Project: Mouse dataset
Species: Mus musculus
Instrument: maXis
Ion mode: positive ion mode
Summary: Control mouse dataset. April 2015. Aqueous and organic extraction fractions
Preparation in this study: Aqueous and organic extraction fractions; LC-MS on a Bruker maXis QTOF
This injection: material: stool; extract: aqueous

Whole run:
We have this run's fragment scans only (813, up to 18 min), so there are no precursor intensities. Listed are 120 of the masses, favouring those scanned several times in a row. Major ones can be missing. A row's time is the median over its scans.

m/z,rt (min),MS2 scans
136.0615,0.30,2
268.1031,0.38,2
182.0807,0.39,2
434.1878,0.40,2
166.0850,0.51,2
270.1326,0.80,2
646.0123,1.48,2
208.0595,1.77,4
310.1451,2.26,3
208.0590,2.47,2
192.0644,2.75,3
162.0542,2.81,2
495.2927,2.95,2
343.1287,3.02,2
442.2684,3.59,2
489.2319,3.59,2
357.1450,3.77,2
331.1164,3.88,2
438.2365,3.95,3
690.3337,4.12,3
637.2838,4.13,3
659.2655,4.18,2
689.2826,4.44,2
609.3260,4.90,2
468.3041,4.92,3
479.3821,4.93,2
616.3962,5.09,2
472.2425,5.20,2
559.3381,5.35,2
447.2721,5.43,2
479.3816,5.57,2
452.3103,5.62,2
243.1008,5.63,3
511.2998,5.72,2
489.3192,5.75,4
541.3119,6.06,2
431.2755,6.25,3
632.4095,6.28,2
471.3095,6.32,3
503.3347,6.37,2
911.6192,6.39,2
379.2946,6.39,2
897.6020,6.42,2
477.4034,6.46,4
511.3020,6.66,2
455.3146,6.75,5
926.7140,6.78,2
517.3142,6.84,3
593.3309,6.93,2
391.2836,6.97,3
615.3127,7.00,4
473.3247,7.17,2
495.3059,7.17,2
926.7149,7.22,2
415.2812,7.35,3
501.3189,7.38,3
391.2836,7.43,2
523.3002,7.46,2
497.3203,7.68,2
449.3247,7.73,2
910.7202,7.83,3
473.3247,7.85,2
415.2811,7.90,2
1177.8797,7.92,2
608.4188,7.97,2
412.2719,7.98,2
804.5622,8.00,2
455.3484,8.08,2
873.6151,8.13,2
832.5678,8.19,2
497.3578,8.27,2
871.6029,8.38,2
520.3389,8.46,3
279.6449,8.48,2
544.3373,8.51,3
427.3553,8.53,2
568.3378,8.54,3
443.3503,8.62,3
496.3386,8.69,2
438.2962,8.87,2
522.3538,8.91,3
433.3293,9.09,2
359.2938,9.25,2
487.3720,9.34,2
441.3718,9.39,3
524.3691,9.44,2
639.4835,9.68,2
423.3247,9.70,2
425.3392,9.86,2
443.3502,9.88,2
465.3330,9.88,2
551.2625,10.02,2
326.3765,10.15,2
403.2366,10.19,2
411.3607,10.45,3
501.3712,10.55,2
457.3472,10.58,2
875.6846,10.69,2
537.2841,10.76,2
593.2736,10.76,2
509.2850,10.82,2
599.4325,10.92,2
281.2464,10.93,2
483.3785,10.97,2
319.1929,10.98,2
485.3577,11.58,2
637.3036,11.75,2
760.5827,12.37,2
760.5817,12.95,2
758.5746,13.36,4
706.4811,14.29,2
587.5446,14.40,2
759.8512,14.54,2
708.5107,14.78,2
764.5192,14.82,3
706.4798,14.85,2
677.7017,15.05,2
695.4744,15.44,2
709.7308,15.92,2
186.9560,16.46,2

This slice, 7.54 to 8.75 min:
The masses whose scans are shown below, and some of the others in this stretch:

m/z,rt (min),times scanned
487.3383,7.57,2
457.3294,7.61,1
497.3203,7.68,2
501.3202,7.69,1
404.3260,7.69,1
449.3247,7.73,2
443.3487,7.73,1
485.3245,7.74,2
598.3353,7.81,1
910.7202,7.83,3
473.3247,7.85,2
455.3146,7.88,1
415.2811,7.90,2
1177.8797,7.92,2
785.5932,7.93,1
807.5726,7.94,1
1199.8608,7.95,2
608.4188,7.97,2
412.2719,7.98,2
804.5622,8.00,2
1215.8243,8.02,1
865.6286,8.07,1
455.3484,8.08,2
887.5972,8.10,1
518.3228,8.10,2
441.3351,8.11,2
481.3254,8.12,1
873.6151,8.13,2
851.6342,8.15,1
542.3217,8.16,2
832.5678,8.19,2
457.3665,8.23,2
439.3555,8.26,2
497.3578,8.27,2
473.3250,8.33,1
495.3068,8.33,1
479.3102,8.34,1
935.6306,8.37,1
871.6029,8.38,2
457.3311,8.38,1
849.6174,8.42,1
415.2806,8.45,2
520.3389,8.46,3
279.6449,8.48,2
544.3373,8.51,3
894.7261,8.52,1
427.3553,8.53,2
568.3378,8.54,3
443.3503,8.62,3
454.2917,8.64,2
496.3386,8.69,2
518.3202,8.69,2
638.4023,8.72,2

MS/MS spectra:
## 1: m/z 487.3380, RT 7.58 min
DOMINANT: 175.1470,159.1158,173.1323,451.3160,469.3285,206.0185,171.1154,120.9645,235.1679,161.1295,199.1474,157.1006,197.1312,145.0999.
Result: Ion formula C30H47O5+; adduct and structure open. This scan alone may not settle the call. Estimated probability 0.93.
Peak assignments:
  145.0999 C11H13+
  157.1006 C12H13+
  159.1158 C12H15+
  171.1154 C13H15+
  173.1323 C13H17+
  175.1470 C13H19+
  197.1312 C15H17+
  199.1474 C15H19+
  235.1679 C15H23O2+
  469.3285 C30H45O4+

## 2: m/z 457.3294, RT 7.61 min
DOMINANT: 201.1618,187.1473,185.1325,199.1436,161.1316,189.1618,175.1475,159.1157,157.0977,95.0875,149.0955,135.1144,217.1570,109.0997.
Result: Ion formula probably C29H45O4+. This scan alone may not settle the call.

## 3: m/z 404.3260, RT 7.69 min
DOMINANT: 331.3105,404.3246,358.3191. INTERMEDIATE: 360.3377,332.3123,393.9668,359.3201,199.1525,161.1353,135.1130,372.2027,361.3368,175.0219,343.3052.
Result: Ion formula C24H42N3O2+; adduct and structure open. This scan alone may not settle the call. Much of the strong signal is not assigned to this ion.

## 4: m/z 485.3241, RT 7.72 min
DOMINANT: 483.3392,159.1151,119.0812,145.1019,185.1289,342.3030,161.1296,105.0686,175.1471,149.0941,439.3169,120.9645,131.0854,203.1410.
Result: Ion formula probably C30H45O5+.

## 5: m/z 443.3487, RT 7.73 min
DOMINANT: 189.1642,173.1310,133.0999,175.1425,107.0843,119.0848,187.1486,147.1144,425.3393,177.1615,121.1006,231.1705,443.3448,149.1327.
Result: Ion formula probably C27H48NaO3+. Estimated probability 0.55.
Peak assignments:
  107.0843 C8H11+
  119.0848 C9H11+
  121.1006 C9H13+
  133.0999 C10H13+
  149.1327 C11H17+
  173.1310 C13H17+
  231.1705 C14H24NaO+
  425.3393 C27H46NaO2+
  443.3448 C27H48NaO3+ precursor

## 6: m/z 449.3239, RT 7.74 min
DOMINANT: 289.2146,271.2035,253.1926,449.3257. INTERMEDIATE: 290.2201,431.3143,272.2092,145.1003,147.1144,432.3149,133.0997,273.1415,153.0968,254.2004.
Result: Ion formula probably C27H45O5+. Estimated probability 0.87.
Peak assignments:
  133.0997 C10H13+
  145.1003 C11H13+
  271.2035 C19H27O+
  289.2146 C19H29O2+
  431.3143 C27H43O4+
  449.3257 C27H45O5+ precursor
Possible structures for C27H44O5 [M+H]+ (probability):
  21% Paniculogenin, CC1COC2(OC3CC4C5CC(O)C6CC(O)CCC6(C)C5CCC4(C)C3C2C)C(O)C1
  10% CC1C2C(CC3C4CCC5CC(O)CC(O)C5(C)C4CCC32C)OC12CCC(C)(O)CO2
  3% Asperagenin, CC1C2C(CC3C4CC(O)C5CC(O)CCC5(C)C4CCC32C)OC12CCC(C)(O)CO2
  66% none of these

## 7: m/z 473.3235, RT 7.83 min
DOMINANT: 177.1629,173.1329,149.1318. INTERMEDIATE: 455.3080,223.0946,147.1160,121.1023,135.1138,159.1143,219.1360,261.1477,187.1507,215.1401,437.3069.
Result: Ion formula probably C29H45O5+. This scan alone may not settle the call.

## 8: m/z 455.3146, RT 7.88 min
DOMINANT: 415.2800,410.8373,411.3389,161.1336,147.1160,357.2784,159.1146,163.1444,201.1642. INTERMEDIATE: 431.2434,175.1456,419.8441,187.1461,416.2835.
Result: Ion formula probably C29H43O4+. Much of the strong signal is not assigned to this ion.

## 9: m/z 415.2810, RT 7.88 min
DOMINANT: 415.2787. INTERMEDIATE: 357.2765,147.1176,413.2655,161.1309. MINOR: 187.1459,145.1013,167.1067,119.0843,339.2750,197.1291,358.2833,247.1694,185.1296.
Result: Ion C24H40NaO4+, likely [M+Na]+ of C24H40O4; structure open.

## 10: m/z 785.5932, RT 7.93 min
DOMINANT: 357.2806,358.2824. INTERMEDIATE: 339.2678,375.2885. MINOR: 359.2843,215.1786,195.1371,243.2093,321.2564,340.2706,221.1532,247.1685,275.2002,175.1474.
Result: Appears at about the same time as scan 9, and the two masses fit one molecule, C24H40O4, as [M+Na]+ there and [2M+H]+ here. The ion is then C48H81O8+.

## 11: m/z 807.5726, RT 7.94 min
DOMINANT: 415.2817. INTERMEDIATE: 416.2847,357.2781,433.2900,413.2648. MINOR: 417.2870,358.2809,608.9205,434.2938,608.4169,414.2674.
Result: Comes out with scan 9, and together they fit one molecule, C24H40O4, as [M+Na]+ there and [2M+Na]+ here. That would make the ion C48H80NaO8+.
Peak assignments:
  357.2781 C24H37O2+
  433.2900 C24H42NaO5+

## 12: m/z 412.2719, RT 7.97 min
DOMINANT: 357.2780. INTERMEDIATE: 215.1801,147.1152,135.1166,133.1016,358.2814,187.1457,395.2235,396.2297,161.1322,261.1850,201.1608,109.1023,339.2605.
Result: Small ions: 161.1322 C12H17+, 135.1166 C10H15+.

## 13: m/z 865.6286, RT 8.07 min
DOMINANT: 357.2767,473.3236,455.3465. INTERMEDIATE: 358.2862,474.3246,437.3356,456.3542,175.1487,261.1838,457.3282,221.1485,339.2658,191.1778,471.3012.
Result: No annotation.

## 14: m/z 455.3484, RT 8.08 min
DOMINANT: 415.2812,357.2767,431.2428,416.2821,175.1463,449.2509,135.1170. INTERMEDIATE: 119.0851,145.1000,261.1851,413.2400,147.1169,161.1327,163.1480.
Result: Ion formula probably C30H47O3+. This scan alone may not settle the call.

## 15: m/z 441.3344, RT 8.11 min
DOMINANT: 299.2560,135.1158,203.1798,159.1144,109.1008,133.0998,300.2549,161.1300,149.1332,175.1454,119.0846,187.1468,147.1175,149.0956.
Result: Ion formula C29H45O3+; adduct and structure open.

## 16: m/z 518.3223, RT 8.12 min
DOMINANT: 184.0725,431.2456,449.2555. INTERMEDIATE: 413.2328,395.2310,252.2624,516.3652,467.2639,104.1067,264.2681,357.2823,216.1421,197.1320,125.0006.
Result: Level 3: LPC 18:3 | C26H48NO7P | [M+H]+.
Peak assignments:
  104.1067 C5H14NO+
  184.0725 C5H15NO4P+
  197.1320 C15H17+
  264.2681 C18H34N+
  413.2328 C21H36NO5P+•

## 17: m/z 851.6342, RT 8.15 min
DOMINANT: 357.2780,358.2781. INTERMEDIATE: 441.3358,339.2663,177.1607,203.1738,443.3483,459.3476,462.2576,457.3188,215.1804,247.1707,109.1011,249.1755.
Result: Small ions: 109.1011 C8H13+.

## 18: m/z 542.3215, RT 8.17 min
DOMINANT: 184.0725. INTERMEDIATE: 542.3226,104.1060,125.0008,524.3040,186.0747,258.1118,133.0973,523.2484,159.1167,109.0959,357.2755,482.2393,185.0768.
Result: lysophosphatidylcholine; LPC 20:5; C28H48NO7P; [M+H]+. Double-bond position and branching are not determined.
Peak assignments:
  104.1060 C5H14NO+
  159.1167 C12H15+
  184.0725 C5H15NO4P+
  258.1118 C15H16NO3+
  357.2755 C24H37O2+
  542.3226 C28H49NO7P+ precursor

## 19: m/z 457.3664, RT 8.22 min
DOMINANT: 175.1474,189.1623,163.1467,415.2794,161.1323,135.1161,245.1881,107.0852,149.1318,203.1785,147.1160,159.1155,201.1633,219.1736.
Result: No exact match. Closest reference: Soyaspongenol C, CC1(C)C=CC2(C)CCC3(C)C(=CCC4C5(C)CCC(O)C(C)(CO)C5CCC43C)C2C1 ([M+H]+ 441.3727), shifted by +15.9949 (+O). Likely C30H48O3, observed as [M+H]+. Reads as an extra oxygen (hydroxylated or oxidized form). The link is tentative.
Peak assignments:
  107.0852 C8H11+
  135.1161 C10H15+
  147.1160 C11H15+
  149.1318 C11H17+
  159.1155 C12H15+
  161.1323 C12H17+
  163.1467 C12H19+
  175.1474 C13H19+
  189.1623 C14H21+
  201.1633 C15H21+
  203.1785 C15H23+
  219.1736 C15H23O+
  245.1881 C17H25O+

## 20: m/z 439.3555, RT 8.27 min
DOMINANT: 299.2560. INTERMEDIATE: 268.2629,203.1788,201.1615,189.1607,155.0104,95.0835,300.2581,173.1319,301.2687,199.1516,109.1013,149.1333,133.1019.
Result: Ion formula probably C30H47O2+. This scan alone may not settle the call. Much of the strong signal is not assigned to this ion.

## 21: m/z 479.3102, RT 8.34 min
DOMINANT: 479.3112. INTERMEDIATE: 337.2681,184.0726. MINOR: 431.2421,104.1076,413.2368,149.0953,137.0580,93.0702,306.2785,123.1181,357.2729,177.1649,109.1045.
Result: Small ions: 93.0702 C7H9+.

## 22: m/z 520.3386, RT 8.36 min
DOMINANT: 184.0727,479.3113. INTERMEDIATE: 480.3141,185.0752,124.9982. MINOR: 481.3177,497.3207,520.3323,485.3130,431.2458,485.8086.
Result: Ion formula C26H51NO7P+; adduct and structure open. This scan alone may not settle the call. Estimated probability 0.95.
Peak assignments:
  184.0727 C5H15NO4P+
  479.3113 C24H48O7P+
  520.3323 C26H51NO7P+ precursor

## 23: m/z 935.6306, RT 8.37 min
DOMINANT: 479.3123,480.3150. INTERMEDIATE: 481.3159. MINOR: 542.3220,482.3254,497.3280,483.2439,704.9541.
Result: Ion formula probably C58H88NaO8+. Estimated probability 0.74.

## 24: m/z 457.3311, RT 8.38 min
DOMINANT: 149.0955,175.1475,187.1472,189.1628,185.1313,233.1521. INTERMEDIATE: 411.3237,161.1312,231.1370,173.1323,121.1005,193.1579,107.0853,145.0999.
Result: Ion formula C29H45O4+; adduct and structure open. Estimated probability 1.00.
Peak assignments:
  107.0853 C8H11+
  121.1005 C9H13+
  145.0999 C11H13+
  149.0955 C10H13O+
  161.1312 C12H17+
  173.1323 C13H17+
  175.1475 C13H19+
  185.1313 C14H17+
  187.1472 C14H19+
  189.1628 C14H21+
  193.1579 C13H21O+
  231.1370 C15H19O2+
  233.1521 C15H21O2+
  411.3237 C28H43O2+

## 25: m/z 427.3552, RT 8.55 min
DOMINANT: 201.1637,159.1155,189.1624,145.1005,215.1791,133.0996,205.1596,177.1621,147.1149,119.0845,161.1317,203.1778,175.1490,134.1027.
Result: Ion formula C29H47O2+; adduct and structure open. Estimated probability 1.00.
Peak assignments:
  119.0845 C9H11+
  133.0996 C10H13+
  145.1005 C11H13+
  159.1155 C12H15+
  161.1317 C12H17+
  177.1621 C13H21+
  189.1624 C14H21+
  201.1637 C15H21+
  203.1778 C15H23+
  215.1791 C16H23+

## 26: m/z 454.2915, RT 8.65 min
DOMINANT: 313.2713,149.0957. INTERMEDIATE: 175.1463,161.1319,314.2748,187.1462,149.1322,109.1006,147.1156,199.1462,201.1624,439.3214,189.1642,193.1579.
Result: LPE 16:0, C21H44NO7P, [M+H]+; lysophosphatidylethanolamine by its class-specific fragments.
Peak assignments:
  109.1006 C8H13+
  147.1156 C11H15+
  149.0957 C10H13O+
  149.1322 C11H17+
  161.1319 C12H17+
  193.1579 C13H21O+
  199.1462 C15H19+
  201.1624 C15H21+
  313.2713 C19H37O3+

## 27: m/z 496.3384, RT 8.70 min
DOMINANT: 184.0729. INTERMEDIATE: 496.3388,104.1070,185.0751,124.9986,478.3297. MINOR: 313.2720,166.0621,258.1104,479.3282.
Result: [M+H]+ of LPC 16:0, C24H50NO7P (rule-based lipid annotation).
Peak assignments:
  104.1070 C5H14NO+
  124.9986 C2H6O4P+
  166.0621 C5H13NO3P+
  184.0729 C5H15NO4P+
  313.2720 C19H37O3+
  478.3297 C24H49NO6P+
  496.3388 C24H51NO7P+ precursor

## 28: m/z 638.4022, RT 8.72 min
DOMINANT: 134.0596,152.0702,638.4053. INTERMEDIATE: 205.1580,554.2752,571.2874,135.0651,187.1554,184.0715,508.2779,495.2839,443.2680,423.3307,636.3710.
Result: Ion formula probably C38H56NO7+. Estimated probability 0.55.
Peak assignments:
  134.0596 C8H8NO+
  152.0702 C8H10NO2+
  205.1580 C14H21O+
  423.3307 C22H47O7+
  508.2779 C31H40O6+•
  638.4053 C38H56NO7+ precursor

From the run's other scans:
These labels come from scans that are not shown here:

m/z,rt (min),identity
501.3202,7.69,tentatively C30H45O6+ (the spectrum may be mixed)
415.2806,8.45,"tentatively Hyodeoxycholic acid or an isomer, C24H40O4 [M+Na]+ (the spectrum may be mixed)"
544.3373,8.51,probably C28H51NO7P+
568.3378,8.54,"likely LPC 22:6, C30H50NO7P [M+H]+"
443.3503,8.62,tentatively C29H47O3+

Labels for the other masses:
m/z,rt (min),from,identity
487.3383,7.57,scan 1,probably C30H47O5+
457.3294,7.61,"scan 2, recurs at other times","tentatively C29H45O4+ (perhaps background, or a peak's tail)"
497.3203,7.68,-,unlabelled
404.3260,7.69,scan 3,probably C24H42N3O2+ (the spectrum may be mixed)
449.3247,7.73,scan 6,tentatively C27H45O5+
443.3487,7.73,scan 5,tentatively C27H48NaO3+
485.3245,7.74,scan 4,tentatively C30H45O5+
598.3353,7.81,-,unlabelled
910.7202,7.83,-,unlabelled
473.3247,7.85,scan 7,tentatively C29H45O5+
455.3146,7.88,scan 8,tentatively C29H43O4+ (the spectrum may be mixed)
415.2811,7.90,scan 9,probably C24H40O4 [M+Na]+
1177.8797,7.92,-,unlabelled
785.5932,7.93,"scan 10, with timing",probably [2M+H]+ of the molecule that gives 415.2811 (C24H40O4)
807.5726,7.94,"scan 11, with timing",probably [2M+Na]+ of the molecule that gives 415.2811 (C24H40O4)
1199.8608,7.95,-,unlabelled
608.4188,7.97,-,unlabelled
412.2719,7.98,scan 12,unlabelled
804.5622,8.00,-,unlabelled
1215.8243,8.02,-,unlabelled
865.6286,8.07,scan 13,unlabelled
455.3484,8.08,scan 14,tentatively C30H47O3+
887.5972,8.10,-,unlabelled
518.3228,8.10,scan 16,"LPC 18:3, C26H48NO7P [M+H]+"
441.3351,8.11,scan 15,probably C29H45O3+
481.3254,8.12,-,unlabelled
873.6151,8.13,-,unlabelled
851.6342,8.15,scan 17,unlabelled
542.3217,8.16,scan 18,"LPC 20:5, C28H48NO7P [M+H]+"
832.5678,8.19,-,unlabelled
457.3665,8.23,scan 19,probably C30H48O3 [M+H]+
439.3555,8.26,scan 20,tentatively C30H47O2+ (the spectrum may be mixed)
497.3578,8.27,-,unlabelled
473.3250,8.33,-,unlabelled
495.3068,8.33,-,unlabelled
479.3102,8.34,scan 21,unlabelled
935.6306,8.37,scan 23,tentatively C58H88NaO8+
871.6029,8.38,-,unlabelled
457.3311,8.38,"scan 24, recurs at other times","C29H45O4+ (perhaps background, or a peak's tail)"
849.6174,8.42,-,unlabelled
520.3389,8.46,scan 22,probably C26H51NO7P+
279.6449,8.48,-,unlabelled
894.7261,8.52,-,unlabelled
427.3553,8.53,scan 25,C29H47O2+
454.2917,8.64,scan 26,"LPE 16:0, C21H44NO7P [M+H]+"
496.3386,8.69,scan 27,"LPC 16:0, C24H50NO7P [M+H]+"
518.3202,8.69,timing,probably [M+Na]+ of the molecule that gives 496.3386 (LPC 16:0)
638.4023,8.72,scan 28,tentatively C38H56NO7+

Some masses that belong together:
- At 7.90 min, 3 masses probably come from one molecule, C24H40O4: 415.2811 [M+Na]+, 785.5932 [2M+H]+ and 807.5726 [2M+Na]+.
- At 8.69 min, 2 masses probably come from one molecule, LPC 16:0 (C24H50NO7P): 496.3386 [M+H]+ and 518.3202 [M+Na]+.